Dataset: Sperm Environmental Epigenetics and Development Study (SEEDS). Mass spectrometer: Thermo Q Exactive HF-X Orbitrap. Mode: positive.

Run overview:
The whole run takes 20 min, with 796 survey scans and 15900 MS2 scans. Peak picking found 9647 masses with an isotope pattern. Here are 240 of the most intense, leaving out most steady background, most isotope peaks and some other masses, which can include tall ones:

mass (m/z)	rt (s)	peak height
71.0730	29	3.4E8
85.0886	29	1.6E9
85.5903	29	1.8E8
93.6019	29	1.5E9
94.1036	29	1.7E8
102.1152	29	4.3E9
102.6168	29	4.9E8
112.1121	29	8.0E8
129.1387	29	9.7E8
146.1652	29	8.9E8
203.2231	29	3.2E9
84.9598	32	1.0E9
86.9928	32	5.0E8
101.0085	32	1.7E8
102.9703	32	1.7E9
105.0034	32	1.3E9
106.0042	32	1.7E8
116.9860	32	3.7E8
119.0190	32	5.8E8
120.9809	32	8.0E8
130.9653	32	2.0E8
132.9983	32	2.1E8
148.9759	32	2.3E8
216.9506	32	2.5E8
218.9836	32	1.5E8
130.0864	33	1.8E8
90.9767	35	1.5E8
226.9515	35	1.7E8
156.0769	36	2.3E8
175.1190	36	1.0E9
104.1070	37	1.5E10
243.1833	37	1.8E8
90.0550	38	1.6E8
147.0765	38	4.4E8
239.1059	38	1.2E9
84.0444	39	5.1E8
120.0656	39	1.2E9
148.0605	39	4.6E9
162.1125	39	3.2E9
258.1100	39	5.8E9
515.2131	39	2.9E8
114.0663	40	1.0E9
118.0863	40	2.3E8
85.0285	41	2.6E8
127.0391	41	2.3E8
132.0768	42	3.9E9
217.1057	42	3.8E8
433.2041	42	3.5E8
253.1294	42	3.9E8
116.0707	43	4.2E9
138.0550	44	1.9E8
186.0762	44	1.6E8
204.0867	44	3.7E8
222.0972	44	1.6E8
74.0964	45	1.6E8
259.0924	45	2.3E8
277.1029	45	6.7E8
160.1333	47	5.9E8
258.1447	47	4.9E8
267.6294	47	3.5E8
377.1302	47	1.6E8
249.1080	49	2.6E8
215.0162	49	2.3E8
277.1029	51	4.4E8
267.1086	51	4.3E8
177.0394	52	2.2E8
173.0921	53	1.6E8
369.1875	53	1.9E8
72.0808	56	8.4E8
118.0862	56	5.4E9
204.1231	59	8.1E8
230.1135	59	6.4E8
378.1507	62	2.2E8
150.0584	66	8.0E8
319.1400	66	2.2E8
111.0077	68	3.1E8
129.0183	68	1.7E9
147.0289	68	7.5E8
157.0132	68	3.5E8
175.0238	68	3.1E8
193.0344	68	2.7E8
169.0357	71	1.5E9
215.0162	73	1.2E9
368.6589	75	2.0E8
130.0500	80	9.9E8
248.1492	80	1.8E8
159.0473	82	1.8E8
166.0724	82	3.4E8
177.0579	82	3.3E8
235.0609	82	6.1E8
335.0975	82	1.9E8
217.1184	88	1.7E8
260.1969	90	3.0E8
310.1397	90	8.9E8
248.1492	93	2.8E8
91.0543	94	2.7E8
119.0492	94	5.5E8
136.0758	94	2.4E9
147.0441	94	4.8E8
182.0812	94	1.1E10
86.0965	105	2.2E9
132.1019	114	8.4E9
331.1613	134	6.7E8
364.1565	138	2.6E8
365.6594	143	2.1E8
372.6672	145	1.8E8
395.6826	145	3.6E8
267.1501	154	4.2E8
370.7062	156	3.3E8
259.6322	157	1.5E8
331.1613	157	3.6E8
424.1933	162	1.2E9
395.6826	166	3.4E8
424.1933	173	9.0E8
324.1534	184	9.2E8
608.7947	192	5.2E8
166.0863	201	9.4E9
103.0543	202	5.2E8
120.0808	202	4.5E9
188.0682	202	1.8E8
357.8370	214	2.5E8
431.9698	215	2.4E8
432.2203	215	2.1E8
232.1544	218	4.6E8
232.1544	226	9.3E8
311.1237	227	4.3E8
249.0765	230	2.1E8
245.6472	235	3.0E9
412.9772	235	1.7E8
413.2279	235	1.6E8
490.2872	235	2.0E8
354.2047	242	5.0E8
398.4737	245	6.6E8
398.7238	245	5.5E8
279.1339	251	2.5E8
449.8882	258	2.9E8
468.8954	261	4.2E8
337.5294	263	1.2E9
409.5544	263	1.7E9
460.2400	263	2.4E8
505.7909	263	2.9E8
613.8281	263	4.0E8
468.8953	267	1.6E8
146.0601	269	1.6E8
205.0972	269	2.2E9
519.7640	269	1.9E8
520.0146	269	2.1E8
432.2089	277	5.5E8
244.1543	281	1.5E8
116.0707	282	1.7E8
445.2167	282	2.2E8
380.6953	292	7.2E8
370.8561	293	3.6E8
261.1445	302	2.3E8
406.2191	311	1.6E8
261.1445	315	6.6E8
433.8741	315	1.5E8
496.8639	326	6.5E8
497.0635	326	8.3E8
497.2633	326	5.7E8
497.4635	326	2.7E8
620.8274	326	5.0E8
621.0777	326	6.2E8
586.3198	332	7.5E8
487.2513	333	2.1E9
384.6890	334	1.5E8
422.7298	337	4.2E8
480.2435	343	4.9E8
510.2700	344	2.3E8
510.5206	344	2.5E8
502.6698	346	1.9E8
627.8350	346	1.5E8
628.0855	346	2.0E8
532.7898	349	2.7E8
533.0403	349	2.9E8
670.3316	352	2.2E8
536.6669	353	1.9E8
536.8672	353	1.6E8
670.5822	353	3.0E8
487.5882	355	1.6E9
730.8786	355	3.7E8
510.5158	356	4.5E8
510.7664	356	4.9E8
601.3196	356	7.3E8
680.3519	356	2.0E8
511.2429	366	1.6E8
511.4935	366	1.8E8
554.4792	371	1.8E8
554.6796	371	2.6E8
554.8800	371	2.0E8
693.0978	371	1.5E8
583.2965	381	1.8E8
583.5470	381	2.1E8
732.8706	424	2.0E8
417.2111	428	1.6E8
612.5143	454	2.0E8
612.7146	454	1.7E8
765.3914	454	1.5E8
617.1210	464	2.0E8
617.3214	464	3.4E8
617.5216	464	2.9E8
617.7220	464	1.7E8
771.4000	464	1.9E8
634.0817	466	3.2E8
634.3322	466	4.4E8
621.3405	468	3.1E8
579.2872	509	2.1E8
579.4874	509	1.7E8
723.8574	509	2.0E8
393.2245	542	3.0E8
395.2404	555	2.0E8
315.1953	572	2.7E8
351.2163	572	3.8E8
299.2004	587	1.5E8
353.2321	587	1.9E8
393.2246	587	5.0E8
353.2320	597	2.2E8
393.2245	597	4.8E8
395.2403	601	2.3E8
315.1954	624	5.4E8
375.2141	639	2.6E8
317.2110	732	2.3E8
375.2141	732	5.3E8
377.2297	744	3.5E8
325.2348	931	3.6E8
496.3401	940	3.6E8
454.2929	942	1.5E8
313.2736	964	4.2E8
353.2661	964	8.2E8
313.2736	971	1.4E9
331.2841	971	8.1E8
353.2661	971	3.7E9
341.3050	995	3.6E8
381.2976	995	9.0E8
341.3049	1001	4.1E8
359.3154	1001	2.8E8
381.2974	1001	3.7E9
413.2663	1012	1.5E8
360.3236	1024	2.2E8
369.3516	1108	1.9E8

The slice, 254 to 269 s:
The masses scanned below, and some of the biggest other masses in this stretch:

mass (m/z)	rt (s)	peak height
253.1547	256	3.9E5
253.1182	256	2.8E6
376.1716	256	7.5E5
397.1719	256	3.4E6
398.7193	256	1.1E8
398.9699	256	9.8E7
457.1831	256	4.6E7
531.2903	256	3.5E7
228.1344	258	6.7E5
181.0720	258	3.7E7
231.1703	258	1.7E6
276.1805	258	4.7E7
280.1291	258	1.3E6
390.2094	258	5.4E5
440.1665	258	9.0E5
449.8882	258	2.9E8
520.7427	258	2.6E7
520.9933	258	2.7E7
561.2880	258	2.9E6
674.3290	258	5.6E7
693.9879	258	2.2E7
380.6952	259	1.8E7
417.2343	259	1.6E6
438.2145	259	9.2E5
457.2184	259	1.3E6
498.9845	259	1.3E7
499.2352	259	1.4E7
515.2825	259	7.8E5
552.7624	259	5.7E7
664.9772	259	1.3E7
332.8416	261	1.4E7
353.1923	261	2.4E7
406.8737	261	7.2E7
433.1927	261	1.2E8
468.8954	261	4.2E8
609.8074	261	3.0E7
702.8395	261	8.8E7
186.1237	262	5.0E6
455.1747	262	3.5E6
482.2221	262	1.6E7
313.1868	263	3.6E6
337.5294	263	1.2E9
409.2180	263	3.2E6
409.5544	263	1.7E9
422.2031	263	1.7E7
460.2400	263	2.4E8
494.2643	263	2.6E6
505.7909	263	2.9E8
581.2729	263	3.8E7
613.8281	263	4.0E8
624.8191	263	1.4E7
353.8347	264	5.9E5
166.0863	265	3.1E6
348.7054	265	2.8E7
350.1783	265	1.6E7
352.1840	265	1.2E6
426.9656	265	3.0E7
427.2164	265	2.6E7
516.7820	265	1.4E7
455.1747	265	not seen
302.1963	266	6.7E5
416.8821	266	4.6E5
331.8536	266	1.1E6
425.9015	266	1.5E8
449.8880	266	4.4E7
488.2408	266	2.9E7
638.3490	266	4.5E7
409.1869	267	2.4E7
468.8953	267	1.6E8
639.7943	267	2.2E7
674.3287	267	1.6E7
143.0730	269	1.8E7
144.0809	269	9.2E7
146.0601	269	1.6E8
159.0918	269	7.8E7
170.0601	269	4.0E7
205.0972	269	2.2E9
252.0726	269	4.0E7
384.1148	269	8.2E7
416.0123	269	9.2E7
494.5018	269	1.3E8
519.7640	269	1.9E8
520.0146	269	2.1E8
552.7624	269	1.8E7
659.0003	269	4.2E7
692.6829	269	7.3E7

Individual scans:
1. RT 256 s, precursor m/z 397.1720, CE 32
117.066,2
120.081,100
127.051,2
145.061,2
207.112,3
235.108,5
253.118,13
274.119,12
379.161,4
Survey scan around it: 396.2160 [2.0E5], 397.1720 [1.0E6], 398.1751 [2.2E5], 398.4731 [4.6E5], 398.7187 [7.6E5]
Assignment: Ion C17H25N4O7+, likely [M+H]+ of C17H24N4O7; structure open. (p = 1.00). Likely class: Polypeptides.
Possible structures for C17H24N4O7 [M+H]+ (probability): NCC(=O)NC(CO)C(=O)NC(Cc1ccccc1)C(=O)NC(CO)C(=O)O (in silico) 0.22; none of these 0.78
Peaks: 120.081 C8H10N+; 235.108 C12H15N2O3+; 253.118 C12H17N2O4+; 274.119 C14H16N3O3+

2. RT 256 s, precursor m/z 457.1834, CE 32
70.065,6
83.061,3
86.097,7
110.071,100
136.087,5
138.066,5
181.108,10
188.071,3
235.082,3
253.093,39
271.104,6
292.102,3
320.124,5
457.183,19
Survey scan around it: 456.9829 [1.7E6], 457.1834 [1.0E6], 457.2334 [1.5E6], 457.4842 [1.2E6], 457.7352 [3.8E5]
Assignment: Likely NC(Cc1cnc[nH]1)C(=O)NC(CC(=O)O)C(=O)NC(Cc1c[nH]c2ccccc12)C(=O)O or a close isomer (C21H24N6O6, [M+H]+). (p = 0.74) Likely class: Polypeptides. The spectrum may be mixed.
Peaks: 70.065 C4H8N+; 86.097 C5H12N+; 110.071 C5H8N3+; 136.087 C7H10N3+; 138.066 C6H8N3O+; 181.108 C8H13N4O+; 253.093 C10H13N4O4+; 271.104 C10H15N4O5+; 320.124 C15H18N3O5+; 457.183 C21H25N6O6+ precursor

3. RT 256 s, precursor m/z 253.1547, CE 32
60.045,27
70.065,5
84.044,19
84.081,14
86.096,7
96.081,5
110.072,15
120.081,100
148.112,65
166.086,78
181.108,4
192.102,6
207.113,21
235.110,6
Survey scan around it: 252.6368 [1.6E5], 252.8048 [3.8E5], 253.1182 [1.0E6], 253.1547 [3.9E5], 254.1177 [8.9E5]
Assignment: Best ion formula, uncertain: C13H21N2O3+. (p = 0.55) Likely class: Carboxylic acids and derivatives. The spectrum may be mixed.
Possible structures for C13H17NO3 [M+NH4]+ (probability): Phe-C4:0, CCCC(=O)NC(Cc1ccccc1)C(=O)O 0.07; 2-(2-methylpropanoylamino)-3-phenylpropanoic acid, CC(C)C(=O)NC(Cc1ccccc1)C(=O)O 0.07; none of these 0.86
Peaks: 60.045 C2H6NO+; 70.065 C4H8N+; 84.044 C4H6NO+; 84.081 C5H10N+; 86.096 C5H12N+; 96.081 C6H10N+; 120.081 C8H10N+; 148.112 C10H14N+; 166.086 C9H12NO2+ loss of C4H9NO; 192.102 C11H14NO2+ loss of C2H7NO; 207.113 C11H15N2O2+ loss of C2H6O

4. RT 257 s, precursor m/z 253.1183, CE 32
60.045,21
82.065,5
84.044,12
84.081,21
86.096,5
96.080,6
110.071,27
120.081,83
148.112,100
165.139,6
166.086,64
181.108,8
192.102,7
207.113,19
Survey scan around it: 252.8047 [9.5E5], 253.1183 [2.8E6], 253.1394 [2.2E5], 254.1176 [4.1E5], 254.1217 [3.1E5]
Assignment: Elutes with scan 1, whose fragments include this mass, so it may be a piece formed before the scan. Without that clue: Tentatively Ser-phe, NC(CO)C(=O)NC(Cc1ccccc1)C(=O)O or a related isomer (C12H16N2O4, [M+H]+). (p = 0.57). Likely class: Carboxylic acids and derivatives.
Peaks: 60.045 C2H6NO+; 82.065 C5H8N+; 84.044 C4H6NO+; 84.081 C5H10N+; 86.096 C5H12N+; 96.080 C6H10N+; 120.081 C8H10N+; 148.112 C10H14N+; 165.139 C10H17N2+ loss of C2O4; 166.086 C9H12NO2+ loss of C3H5NO2; 192.102 C11H14NO2+ loss of CH3NO2; 207.113 C11H15N2O2+ loss of CH2O2

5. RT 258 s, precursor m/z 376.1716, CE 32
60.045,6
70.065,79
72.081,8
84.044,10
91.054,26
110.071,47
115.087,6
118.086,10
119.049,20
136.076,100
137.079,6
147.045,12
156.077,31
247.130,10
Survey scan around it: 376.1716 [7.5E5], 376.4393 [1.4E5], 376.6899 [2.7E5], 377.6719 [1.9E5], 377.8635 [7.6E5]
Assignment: Best ion formula, uncertain: C15H26N3O8+. The call may need more than this one scan. (p = 0.52).
Peaks: 60.045 C2H6NO+; 70.065 C4H8N+; 72.081 C4H10N+; 84.044 C4H6NO+; 91.054 C7H7+; 110.071 C5H8N3+; 115.087 C5H11N2O+; 118.086 C5H12NO2+; 119.049 C8H7O+; 136.076 C8H10NO+; 147.045 C9H7O2+; 156.077 C6H10N3O2+; 247.130 C10H19N2O5+

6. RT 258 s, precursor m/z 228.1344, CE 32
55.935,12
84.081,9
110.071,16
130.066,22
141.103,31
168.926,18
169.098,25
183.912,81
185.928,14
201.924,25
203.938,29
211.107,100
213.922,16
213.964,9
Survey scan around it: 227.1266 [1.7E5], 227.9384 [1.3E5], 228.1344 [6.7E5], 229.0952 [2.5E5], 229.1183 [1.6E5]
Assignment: Best ion formula, uncertain: C10H18N3O3+. The call may need more than this one scan.

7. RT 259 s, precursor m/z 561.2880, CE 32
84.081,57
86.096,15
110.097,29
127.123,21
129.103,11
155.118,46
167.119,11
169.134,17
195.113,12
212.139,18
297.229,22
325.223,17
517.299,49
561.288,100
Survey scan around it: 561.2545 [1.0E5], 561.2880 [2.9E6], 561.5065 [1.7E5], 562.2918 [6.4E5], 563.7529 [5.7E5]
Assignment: Mass differences fit CO2 to 517.299. Small ions: 169.134 C9H17N2O+, 167.119 C9H15N2O+, 155.118 C8H15N2O+, 129.103 C6H13N2O+, 127.123 C7H15N2+, 110.097 C7H12N+, 86.096 C5H12N+, 84.081 C5H10N+. Often a marker: 86.096 (leucine or isoleucine immonium), 84.081 (lysine or pipecolate immonium); isomers are possible. Formula candidates: C23H41N6O10+ 0.21. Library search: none.

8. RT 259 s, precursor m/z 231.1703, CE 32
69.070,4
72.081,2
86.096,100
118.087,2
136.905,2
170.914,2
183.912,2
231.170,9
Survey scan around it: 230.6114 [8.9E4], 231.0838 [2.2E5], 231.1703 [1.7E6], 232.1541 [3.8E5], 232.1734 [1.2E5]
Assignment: Tentatively H-Ile-Val-OH, CCC(C)C(N)C(=O)NC(C(=O)O)C(C)C or a related isomer (C11H22N2O3, [M+H]+). (p = 0.52). Likely class: Carboxylic acids and derivatives.
Peaks: 86.096 C5H12N+; 231.170 C11H23N2O3+ precursor

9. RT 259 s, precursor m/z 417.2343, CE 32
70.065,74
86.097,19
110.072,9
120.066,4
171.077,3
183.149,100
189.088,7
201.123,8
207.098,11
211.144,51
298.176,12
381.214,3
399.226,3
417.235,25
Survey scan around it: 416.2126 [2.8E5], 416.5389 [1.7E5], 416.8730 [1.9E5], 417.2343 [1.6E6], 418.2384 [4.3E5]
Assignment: Ion C18H33N4O7+, likely [M+H]+ of C18H32N4O7; structure open. (p = 1.00). Likely class: Polypeptides.
Possible structures for C18H32N4O7 [M+H]+ (probability): CC(C)CC(NC(=O)C1CCCN1)C(=O)NC(CO)C(=O)NC(C(=O)O)C(C)O (in silico) 0.12; CCC(C)C(NC(=O)C1CCCN1)C(=O)NC(CO)C(=O)NC(C(=O)O)C(C)O (in silico) 0.06; none of these 0.82
Peaks: 70.065 C4H8N+; 86.097 C5H12N+; 110.072 C5H8N3+; 183.149 C10H19N2O+; 189.088 C7H13N2O4+; 201.123 C9H17N2O3+; 207.098 C7H15N2O5+; 211.144 C11H19N2O2+; 298.176 C14H24N3O4+; 417.235 C18H33N4O7+ precursor

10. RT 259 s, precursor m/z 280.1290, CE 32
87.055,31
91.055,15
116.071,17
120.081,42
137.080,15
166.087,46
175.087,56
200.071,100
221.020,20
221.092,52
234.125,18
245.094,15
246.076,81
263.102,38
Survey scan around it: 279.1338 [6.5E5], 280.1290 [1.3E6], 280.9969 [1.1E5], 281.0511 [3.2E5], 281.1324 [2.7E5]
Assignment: C13H17N3O4, seen as [M+H]+. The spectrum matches asparaginyl-phenylalanine, NC(=O)CC(N)C(=O)NC(Cc1ccccc1)C(=O)O (MSI level 2). Belongs to Carboxylic acids and derivatives.
Peaks: 87.055 C3H7N2O+; 91.055 C7H7+ benzyl/tropylium; 120.081 C8H10N+ phenylalanine immonium; 166.087 C9H12NO2+ (*NC(Cc1ccccc1)C(=O)O); 175.087 C10H11N2O+; 200.071 C12H10NO2+; 221.092 C11H13N2O3+ (*C(N)C(=O)NC(Cc1ccccc1)C(=O)O); 263.102 C13H15N2O4+ loss of NH3

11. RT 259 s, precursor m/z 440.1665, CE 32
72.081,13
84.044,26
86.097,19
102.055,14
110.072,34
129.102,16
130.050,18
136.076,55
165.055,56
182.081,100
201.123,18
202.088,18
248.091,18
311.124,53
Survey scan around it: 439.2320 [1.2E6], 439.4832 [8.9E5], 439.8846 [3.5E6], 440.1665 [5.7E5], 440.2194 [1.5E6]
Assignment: Ion C19H26N3O9+, likely [M+H]+ of C19H25N3O9; structure open. (p = 0.96). Likely class: Carboxylic acids and derivatives.
Possible structures for C19H25N3O9 [M+H]+ (probability): NC(CCC(=O)NC(CCC(=O)NC(Cc1ccc(O)cc1)C(=O)O)C(=O)O)C(=O)O (in silico) 0.15; NC(CCC(=O)NC(CCC(=O)O)C(=O)NC(Cc1ccc(O)cc1)C(=O)O)C(=O)O (in silico) 0.03; none of these 0.82
Peaks: 72.081 C4H10N+; 84.044 C4H6NO+; 86.097 C5H12N+; 102.055 C4H8NO2+; 110.072 C5H8N3+; 129.102 C6H13N2O+; 130.050 C5H8NO3+; 136.076 C8H10NO+; 165.055 C9H9O3+; 182.081 C9H12NO3+; 201.123 C9H17N2O3+; 248.091 C13H14NO4+; 311.124 C14H19N2O6+

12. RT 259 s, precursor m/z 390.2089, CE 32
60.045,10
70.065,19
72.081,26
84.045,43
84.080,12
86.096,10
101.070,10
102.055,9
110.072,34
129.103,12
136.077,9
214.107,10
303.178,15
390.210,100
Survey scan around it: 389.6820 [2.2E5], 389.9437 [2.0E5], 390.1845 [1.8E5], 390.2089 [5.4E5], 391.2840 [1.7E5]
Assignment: Tentatively Gln-Arg-Ser, NC(=O)CCC(N)C(=O)NC(CCCN=C(N)N)C(=O)NC(CO)C(=O)O or a related isomer (C14H27N7O6, [M+H]+). This scan alone may not settle the call. (p = 0.67) The spectrum may be mixed.
Peaks: 60.045 C2H6NO+; 70.065 C4H8N+; 72.081 C4H10N+; 84.045 C4H6NO+; 84.080 C5H10N+; 86.096 C5H12N+; 101.070 C4H9N2O+; 102.055 C4H8NO2+; 110.072 C5H8N3+; 129.103 C6H13N2O+; 214.107 C10H16NO4+; 303.178 C11H23N6O4+ loss of C3H5NO2; 390.210 C14H28N7O6+ precursor

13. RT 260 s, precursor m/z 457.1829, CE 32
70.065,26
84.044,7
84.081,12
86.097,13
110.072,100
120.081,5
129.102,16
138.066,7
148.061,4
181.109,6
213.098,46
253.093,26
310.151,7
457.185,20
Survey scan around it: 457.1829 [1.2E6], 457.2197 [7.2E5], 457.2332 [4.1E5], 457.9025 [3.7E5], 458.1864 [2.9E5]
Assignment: Tentatively NC(Cc1cnc[nH]1)C(=O)NC(CC(=O)O)C(=O)NC(Cc1c[nH]c2ccccc12)C(=O)O or a related isomer (C21H24N6O6, [M+H]+). This scan alone may not settle the call. (p = 0.70) The spectrum may be mixed.
Peaks: 70.065 C4H8N+; 84.044 C4H6NO+; 84.081 C5H10N+; 86.097 C5H12N+; 110.072 C5H8N3+; 120.081 C8H10N+; 129.102 C6H13N2O+; 138.066 C6H8N3O+; 181.109 C8H13N4O+; 213.098 C8H13N4O3+; 253.093 C10H13N4O4+; 310.151 C13H20N5O4+; 457.185 C21H25N6O6+ precursor

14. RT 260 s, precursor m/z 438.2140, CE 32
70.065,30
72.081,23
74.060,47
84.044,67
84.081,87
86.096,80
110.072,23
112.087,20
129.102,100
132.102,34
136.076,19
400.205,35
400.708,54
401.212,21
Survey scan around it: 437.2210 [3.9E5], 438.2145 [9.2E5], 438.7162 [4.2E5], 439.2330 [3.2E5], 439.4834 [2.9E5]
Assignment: Small ions: 136.076 C8H10NO+, 132.102 C6H14NO2+, 129.102 C6H13N2O+, 112.087 C5H10N3+, 86.096 C5H12N+, 84.081 C5H10N+, 84.044 C4H6NO+, 74.060 C3H8NO+, 72.081 C4H10N+, 70.065 C4H8N+. Often a marker: 136.076 (tyrosine immonium), 86.096 (leucine or isoleucine immonium), 84.081 (lysine or pipecolate immonium); isomers are possible. Formula candidates: C23H28N5O4+ 0.25. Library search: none.

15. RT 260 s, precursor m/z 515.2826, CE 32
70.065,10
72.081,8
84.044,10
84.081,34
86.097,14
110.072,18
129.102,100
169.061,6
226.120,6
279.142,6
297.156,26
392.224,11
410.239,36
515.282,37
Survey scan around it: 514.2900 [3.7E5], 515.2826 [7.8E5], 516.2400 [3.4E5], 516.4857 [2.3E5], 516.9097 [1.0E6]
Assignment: Small ions: 169.061 C7H9N2O3+, 129.102 C6H13N2O+, 110.072 C5H8N3+, 86.097 C5H12N+, 84.081 C5H10N+, 84.044 C4H6NO+, 72.081 C4H10N+, 70.065 C4H8N+. Often a marker: 110.072 (histidine immonium), 84.081 (lysine or pipecolate immonium); isomers are possible. Formula candidates: C22H39N6O8+ 0.25. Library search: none.

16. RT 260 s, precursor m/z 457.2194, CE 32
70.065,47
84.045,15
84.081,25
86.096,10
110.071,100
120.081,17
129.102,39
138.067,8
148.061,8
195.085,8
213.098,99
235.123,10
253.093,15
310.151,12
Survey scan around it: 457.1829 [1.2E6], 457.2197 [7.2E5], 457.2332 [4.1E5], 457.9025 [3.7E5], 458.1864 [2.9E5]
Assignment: Ion C22H29N6O5+, likely [M+H]+ of C22H28N6O5; structure open. (p = 0.99). Likely class: Polypeptides.
Possible structures for C22H28N6O5 [M+H]+ (probability): NC(Cc1ccccc1)C(=O)N1CCCC1C(=O)NC(Cc1cnc[nH]1)C(=O)NCC(=O)O (in silico) 0.22; none of these 0.78
Peaks: 70.065 C4H8N+; 84.045 C4H6NO+; 84.081 C5H10N+; 86.096 C5H12N+; 110.071 C5H8N3+; 120.081 C8H10N+; 129.102 C6H13N2O+; 138.067 C6H8N3O+; 148.061 C5H10NO4+; 213.098 C8H13N4O3+; 235.123 C16H15N2+; 253.093 C10H13N4O4+; 310.151 C13H20N5O4+

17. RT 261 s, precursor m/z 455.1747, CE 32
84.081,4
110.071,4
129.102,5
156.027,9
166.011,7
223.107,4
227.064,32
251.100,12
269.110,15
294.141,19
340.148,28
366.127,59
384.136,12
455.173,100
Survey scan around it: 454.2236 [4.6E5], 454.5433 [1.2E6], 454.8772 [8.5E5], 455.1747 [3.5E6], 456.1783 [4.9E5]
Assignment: Ion C17H28N4NaO9+, likely [M+Na]+ of C17H28N4O9; structure open. (p = 1.00). Likely class: Polypeptides.
Possible structures for C17H28N4O9 [M+Na]+ (probability): CC(C)CC(NC(=O)C(N)CC(=O)O)C(=O)NC(CC(=O)O)C(=O)NC(C)C(=O)O (in silico) 0.10; none of these 0.90
Peaks: 84.081 C5H10N+; 110.071 C5H8N3+; 129.102 C6H13N2O+; 156.027 C4H7NNaO4+; 166.011 C5H5NNaO4+; 227.064 C7H12N2NaO5+; 251.100 C10H16N2NaO4+; 340.148 C13H23N3NaO6+; 366.127 C14H21N3NaO7+ loss of C3H7NO2; 455.173 C17H28N4NaO9+ precursor

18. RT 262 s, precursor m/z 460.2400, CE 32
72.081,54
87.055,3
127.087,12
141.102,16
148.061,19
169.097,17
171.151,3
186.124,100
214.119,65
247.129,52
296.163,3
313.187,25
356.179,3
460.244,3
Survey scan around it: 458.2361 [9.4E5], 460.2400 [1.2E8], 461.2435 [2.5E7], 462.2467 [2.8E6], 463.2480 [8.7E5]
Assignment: Ion C19H34N5O8+, likely [M+H]+ of C19H33N5O8; structure open. (p = 1.00). Likely class: Polypeptides.
Possible structures for C19H33N5O8 [M+H]+ (probability): CC(C)C(NC(=O)C(N)CC(N)=O)C(=O)NC(C(=O)NC(CCC(=O)O)C(=O)O)C(C)C (in silico) 0.19; none of these 0.81
Peaks: 72.081 C4H10N+; 127.087 C6H11N2O+; 141.102 C7H13N2O+; 148.061 C5H10NO4+; 169.097 C8H13N2O2+; 186.124 C8H16N3O2+; 214.119 C9H16N3O3+; 247.129 C10H19N2O5+; 460.244 C19H34N5O8+ precursor

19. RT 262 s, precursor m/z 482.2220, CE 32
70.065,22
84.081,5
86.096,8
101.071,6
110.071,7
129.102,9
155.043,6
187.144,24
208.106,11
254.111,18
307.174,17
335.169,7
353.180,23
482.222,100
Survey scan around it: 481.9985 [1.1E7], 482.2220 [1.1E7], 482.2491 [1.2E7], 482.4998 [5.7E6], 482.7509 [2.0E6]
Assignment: Elutes with scan 18, and together they fit one molecule, C19H33N5O8, as [M+H]+ there and [M+Na]+ here. That would make the ion C19H33N5NaO8+.
Possible structures for C19H33N5O8 [M+Na]+ (probability): CC(C)C(NC(=O)C(N)CC(N)=O)C(=O)NC(C(=O)NC(CCC(=O)O)C(=O)O)C(C)C (in silico) 0.18; none of these 0.82
Peaks: 70.065 C4H8N+; 84.081 C5H10N+; 86.096 C5H12N+; 101.071 C4H9N2O+; 110.071 C5H8N3+; 129.102 C6H13N2O+; 155.043 C4H8N2NaO3+; 187.144 C9H19N2O2+; 208.106 C8H15N3NaO2+; 254.111 C9H17N3NaO4+; 307.174 C13H24N4NaO3+; 353.180 C14H26N4NaO5+; 482.222 C19H33N5NaO8+ precursor

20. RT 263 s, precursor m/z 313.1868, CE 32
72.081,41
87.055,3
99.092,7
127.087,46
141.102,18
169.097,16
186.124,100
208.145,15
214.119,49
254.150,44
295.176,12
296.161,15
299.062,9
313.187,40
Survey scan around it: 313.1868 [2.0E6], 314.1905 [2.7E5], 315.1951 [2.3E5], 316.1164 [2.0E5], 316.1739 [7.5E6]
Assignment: Elutes with scan 18, whose fragments include this mass, so it may be a piece broken off in the ion source. Without that clue: Composition C14H25N4O4+; not identified further. May be an in-source fragment. (p = 0.99).
Peaks: 72.081 C4H10N+; 99.092 C5H11N2+; 127.087 C6H11N2O+; 141.102 C7H13N2O+; 169.097 C8H13N2O2+; 186.124 C8H16N3O2+; 208.145 C11H18N3O+; 214.119 C9H16N3O3+ loss of C5H9NO; 254.150 C12H20N3O3+ loss of C2H5NO; 295.176 C14H23N4O3+ loss of H2O; 296.161 C14H22N3O4+ loss of NH3; 313.187 C14H25N4O4+ precursor

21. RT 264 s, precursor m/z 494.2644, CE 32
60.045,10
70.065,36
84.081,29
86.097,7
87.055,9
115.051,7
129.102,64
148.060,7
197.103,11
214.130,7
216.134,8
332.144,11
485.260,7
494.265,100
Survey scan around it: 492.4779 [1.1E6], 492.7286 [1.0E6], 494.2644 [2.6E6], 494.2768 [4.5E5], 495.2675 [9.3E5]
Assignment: Small ions: 129.102 C6H13N2O+, 115.051 C4H7N2O2+, 87.055 C3H7N2O+, 86.097 C5H12N+, 84.081 C5H10N+, 70.065 C4H8N+, 60.045 C2H6NO+. Often a marker: 84.081 (lysine or pipecolate immonium), 70.065 (proline immonium); isomers are possible. No confident formula. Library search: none.

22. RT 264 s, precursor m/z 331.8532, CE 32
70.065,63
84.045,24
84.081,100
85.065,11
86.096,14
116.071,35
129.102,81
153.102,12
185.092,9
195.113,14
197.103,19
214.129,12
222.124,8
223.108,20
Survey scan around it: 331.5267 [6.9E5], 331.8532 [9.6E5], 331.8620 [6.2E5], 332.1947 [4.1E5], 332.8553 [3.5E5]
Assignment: Small ions: 129.102 C6H13N2O+, 116.071 C5H10NO2+, 86.096 C5H12N+, 85.065 C5H9O+, 84.081 C5H10N+, 84.045 C4H6NO+, 70.065 C4H8N+. Often a marker: 84.081 (lysine or pipecolate immonium), 84.045 (glutamate or glutamine fragment), 70.065 (proline immonium); isomers are possible. No confident formula. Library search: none. The spectrum may be mixed.

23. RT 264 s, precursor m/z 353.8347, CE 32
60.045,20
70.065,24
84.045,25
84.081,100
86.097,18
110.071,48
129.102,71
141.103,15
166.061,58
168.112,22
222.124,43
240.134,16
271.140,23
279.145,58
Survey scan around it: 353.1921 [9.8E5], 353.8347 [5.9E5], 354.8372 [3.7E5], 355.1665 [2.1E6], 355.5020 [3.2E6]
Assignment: Small ions: 141.103 C7H13N2O+, 129.102 C6H13N2O+, 110.071 C5H8N3+, 86.097 C5H12N+, 84.081 C5H10N+, 84.045 C4H6NO+, 70.065 C4H8N+, 60.045 C2H6NO+. Often a marker: 110.071 (histidine immonium), 86.097 (leucine or isoleucine immonium), 84.081 (lysine or pipecolate immonium); isomers are possible. No confident formula. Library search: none. The spectrum may be mixed.

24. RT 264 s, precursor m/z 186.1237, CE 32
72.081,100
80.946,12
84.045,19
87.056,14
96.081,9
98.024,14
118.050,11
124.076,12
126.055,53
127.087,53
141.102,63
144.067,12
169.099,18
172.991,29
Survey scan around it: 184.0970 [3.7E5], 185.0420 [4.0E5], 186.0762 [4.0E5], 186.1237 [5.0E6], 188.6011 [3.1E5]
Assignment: Appears at about the same time as scan 18, which has this ion among its fragments, so it may be a piece broken off in the ion source. Going by this scan only: Best ion formula, uncertain: C8H16N3O2+. This scan alone may not settle the call. (p = 0.87).
Peaks: 72.081 C4H10N+; 84.045 C4H6NO+; 87.056 C3H7N2O+ loss of C5H9NO; 96.081 C6H10N+ loss of C2H6N2O2; 98.024 C4H4NO2+ loss of C4H12N2; 124.076 C7H10NO+ loss of CH6N2O; 126.055 C6H8NO2+ loss of C2H8N2; 127.087 C6H11N2O+ loss of C2H5NO; 141.102 C7H13N2O+ loss of CH3NO

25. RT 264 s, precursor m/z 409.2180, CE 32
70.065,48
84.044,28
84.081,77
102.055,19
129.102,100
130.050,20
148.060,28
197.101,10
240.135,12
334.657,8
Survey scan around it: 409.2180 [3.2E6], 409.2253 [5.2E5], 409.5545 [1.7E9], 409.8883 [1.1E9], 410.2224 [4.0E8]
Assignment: Small ions: 130.050 C5H8NO3+, 129.102 C6H13N2O+, 102.055 C4H8NO2+, 84.081 C5H10N+, 84.044 C4H6NO+, 70.065 C4H8N+. Often a marker: 84.081 (lysine or pipecolate immonium), 84.044 (glutamate or glutamine fragment), 70.065 (proline immonium); isomers are possible. No confident formula. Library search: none. The spectrum may be mixed.

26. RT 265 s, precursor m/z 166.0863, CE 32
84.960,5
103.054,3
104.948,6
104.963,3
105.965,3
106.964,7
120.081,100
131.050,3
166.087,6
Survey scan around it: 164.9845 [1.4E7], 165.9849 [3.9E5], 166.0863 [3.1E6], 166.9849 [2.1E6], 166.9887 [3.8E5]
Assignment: Composition C9H12NO2+; not identified further. This scan alone may not settle the call. (p = 0.98).
Peaks: 120.081 C8H10N+ loss of CH2O2; 166.087 C9H12NO2+ precursor

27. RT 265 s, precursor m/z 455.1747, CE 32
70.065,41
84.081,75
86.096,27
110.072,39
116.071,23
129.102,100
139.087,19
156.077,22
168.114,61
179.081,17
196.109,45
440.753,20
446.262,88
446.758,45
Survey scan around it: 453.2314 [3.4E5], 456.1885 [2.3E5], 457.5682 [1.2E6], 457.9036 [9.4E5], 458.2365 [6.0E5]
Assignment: Ion C17H28N4NaO9+, likely [M+Na]+ of C17H28N4O9; structure open. (p = 0.92). Likely class: Polypeptides. This scan alone may not settle the call.
Peaks: 70.065 C4H8N+; 84.081 C5H10N+; 86.096 C5H12N+; 110.072 C5H8N3+; 116.071 C5H10NO2+; 129.102 C6H13N2O+; 139.087 C7H11N2O+; 156.077 C6H10N3O2+; 168.114 C8H14N3O+; 179.081 C9H11N2O2+; 196.109 C9H14N3O2+

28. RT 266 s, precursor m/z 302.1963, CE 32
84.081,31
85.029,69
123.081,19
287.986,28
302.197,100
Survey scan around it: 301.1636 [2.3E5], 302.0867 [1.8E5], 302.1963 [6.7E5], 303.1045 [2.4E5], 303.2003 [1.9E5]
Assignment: Best ion formula, uncertain: C15H28NO5+. (p = 0.88).
Peaks: 84.081 C5H10N+; 85.029 C4H5O2+; 123.081 C8H11O+; 302.197 C15H28NO5+ precursor

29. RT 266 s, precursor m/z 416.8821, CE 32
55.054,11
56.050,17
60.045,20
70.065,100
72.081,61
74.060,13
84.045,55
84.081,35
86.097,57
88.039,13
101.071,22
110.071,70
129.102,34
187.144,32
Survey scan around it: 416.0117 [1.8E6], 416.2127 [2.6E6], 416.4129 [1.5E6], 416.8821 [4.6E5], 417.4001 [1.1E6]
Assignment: Small ions: 129.102 C6H13N2O+, 110.071 C5H8N3+, 101.071 C4H9N2O+, 88.039 C3H6NO2+, 86.097 C5H12N+, 84.081 C5H10N+, 84.045 C4H6NO+, 74.060 C3H8NO+, 72.081 C4H10N+, 70.065 C4H8N+, 60.045 C2H6NO+, 56.050 C3H6N+, 55.054 C4H7+. Often a marker: 110.071 (histidine immonium), 86.097 (leucine or isoleucine immonium), 84.081 (lysine or pipecolate immonium); isomers are possible. No confident formula. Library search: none. The spectrum may be mixed.

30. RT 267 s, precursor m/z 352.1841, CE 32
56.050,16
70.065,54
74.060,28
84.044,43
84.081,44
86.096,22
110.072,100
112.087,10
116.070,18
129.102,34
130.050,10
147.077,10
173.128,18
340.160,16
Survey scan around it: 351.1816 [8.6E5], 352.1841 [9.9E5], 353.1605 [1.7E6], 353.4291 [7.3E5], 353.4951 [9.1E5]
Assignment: Small ions: 147.077 C5H11N2O3+, 130.050 C5H8NO3+, 129.102 C6H13N2O+, 116.070 C5H10NO2+, 112.087 C5H10N3+, 110.072 C5H8N3+, 86.096 C5H12N+, 84.081 C5H10N+, 84.044 C4H6NO+, 74.060 C3H8NO+, 70.065 C4H8N+, 56.050 C3H6N+. Often a marker: 110.072 (histidine immonium), 86.096 (leucine or isoleucine immonium), 84.081 (lysine or pipecolate immonium); isomers are possible. No confident formula. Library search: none. The spectrum may be mixed.

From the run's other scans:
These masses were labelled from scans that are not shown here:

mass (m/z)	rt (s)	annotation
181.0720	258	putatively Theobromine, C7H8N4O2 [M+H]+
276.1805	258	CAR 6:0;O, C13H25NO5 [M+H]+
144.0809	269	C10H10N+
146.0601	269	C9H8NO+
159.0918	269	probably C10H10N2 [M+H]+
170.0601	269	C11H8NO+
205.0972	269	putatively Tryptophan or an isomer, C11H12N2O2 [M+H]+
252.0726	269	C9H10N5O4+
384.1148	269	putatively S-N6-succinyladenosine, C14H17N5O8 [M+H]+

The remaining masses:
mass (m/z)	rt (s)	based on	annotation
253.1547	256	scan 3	tentatively C13H21N2O3+ (the spectrum may be mixed)
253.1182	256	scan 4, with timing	tentatively Ser-phe or an isomer, C12H16N2O4 [M+H]+, though it may just be an in-source fragment of the molecule that gives 397.1719 (C17H24N4O7)
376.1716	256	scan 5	tentatively C15H26N3O8+
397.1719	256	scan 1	probably C17H24N4O7 [M+H]+
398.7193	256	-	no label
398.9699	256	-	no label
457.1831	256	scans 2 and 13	likely NC(Cc1cnc[nH]1)C(=O)NC(CC(=O)O)C(=O)NC(Cc1c[nH]c2ccccc12)C(=O)O or an isomer, C21H24N6O6 [M+H]+ (the spectrum may be mixed)
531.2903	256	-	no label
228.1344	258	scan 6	tentatively C10H18N3O3+
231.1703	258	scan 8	tentatively H-Ile-Val-OH or an isomer, C11H22N2O3 [M+H]+
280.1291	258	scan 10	putatively asparaginyl-phenylalanine, C13H17N3O4 [M+H]+
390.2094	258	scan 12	tentatively Gln-Arg-Ser or an isomer, C14H27N7O6 [M+H]+ (the spectrum may be mixed)
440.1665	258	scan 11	probably C19H25N3O9 [M+H]+
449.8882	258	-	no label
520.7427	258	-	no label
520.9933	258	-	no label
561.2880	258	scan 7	no label
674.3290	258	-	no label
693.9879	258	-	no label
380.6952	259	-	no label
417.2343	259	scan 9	probably C18H32N4O7 [M+H]+
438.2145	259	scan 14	no label
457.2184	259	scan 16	probably C22H28N6O5 [M+H]+
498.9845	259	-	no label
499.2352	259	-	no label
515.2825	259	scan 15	no label
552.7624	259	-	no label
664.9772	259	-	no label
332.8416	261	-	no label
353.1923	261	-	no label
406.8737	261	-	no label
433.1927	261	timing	probably [M+H]+ of the molecule that gives 455.1747 (C17H28N4O9)
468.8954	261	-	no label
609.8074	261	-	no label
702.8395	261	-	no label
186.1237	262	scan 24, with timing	C8H16N3O2+, probably an in-source fragment of the molecule that gives 460.2400 (C19H33N5O8)
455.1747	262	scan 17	probably C17H28N4O9 [M+Na]+
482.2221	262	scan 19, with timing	probably [M+Na]+ of the molecule that gives 460.2400 (C19H33N5O8)
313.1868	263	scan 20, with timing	C14H25N4O4+, probably an in-source fragment of the molecule that gives 460.2400 (C19H33N5O8)
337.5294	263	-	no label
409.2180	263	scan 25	no label
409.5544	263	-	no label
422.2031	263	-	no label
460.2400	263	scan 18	probably C19H33N5O8 [M+H]+
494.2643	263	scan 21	no label
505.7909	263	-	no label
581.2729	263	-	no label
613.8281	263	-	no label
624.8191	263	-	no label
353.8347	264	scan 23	no label
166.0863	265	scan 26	probably C9H12NO2+
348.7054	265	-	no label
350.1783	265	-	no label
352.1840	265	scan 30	no label
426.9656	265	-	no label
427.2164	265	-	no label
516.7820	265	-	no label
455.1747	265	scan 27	probably C17H28N4O9 [M+Na]+ (not in the survey scan, so doubtful)
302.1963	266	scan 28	tentatively C15H28NO5+
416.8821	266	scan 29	no label
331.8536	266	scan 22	no label
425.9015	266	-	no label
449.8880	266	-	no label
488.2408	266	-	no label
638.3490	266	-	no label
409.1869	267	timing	probably [2M+H]+ of the molecule that gives 205.0972 (putatively Tryptophan or an isomer)
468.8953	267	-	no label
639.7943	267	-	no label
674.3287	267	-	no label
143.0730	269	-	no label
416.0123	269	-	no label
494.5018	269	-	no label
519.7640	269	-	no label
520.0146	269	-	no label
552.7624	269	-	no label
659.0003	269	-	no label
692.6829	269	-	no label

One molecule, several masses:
- At 262 s, 2 masses probably come from one molecule, C17H28N4O9: 455.1747 [M+Na]+ and 433.1927 [M+H]+.
- At 263 s, 4 masses probably come from one molecule, C19H33N5O8: 460.2400 [M+H]+, 482.2221 [M+Na]+, 186.1237 fragment and 313.1868 fragment.
- At 269 s, 2 masses probably come from one molecule, putatively Tryptophan or an isomer (C11H12N2O2): 205.0972 [M+H]+ and 409.1869 [2M+H]+.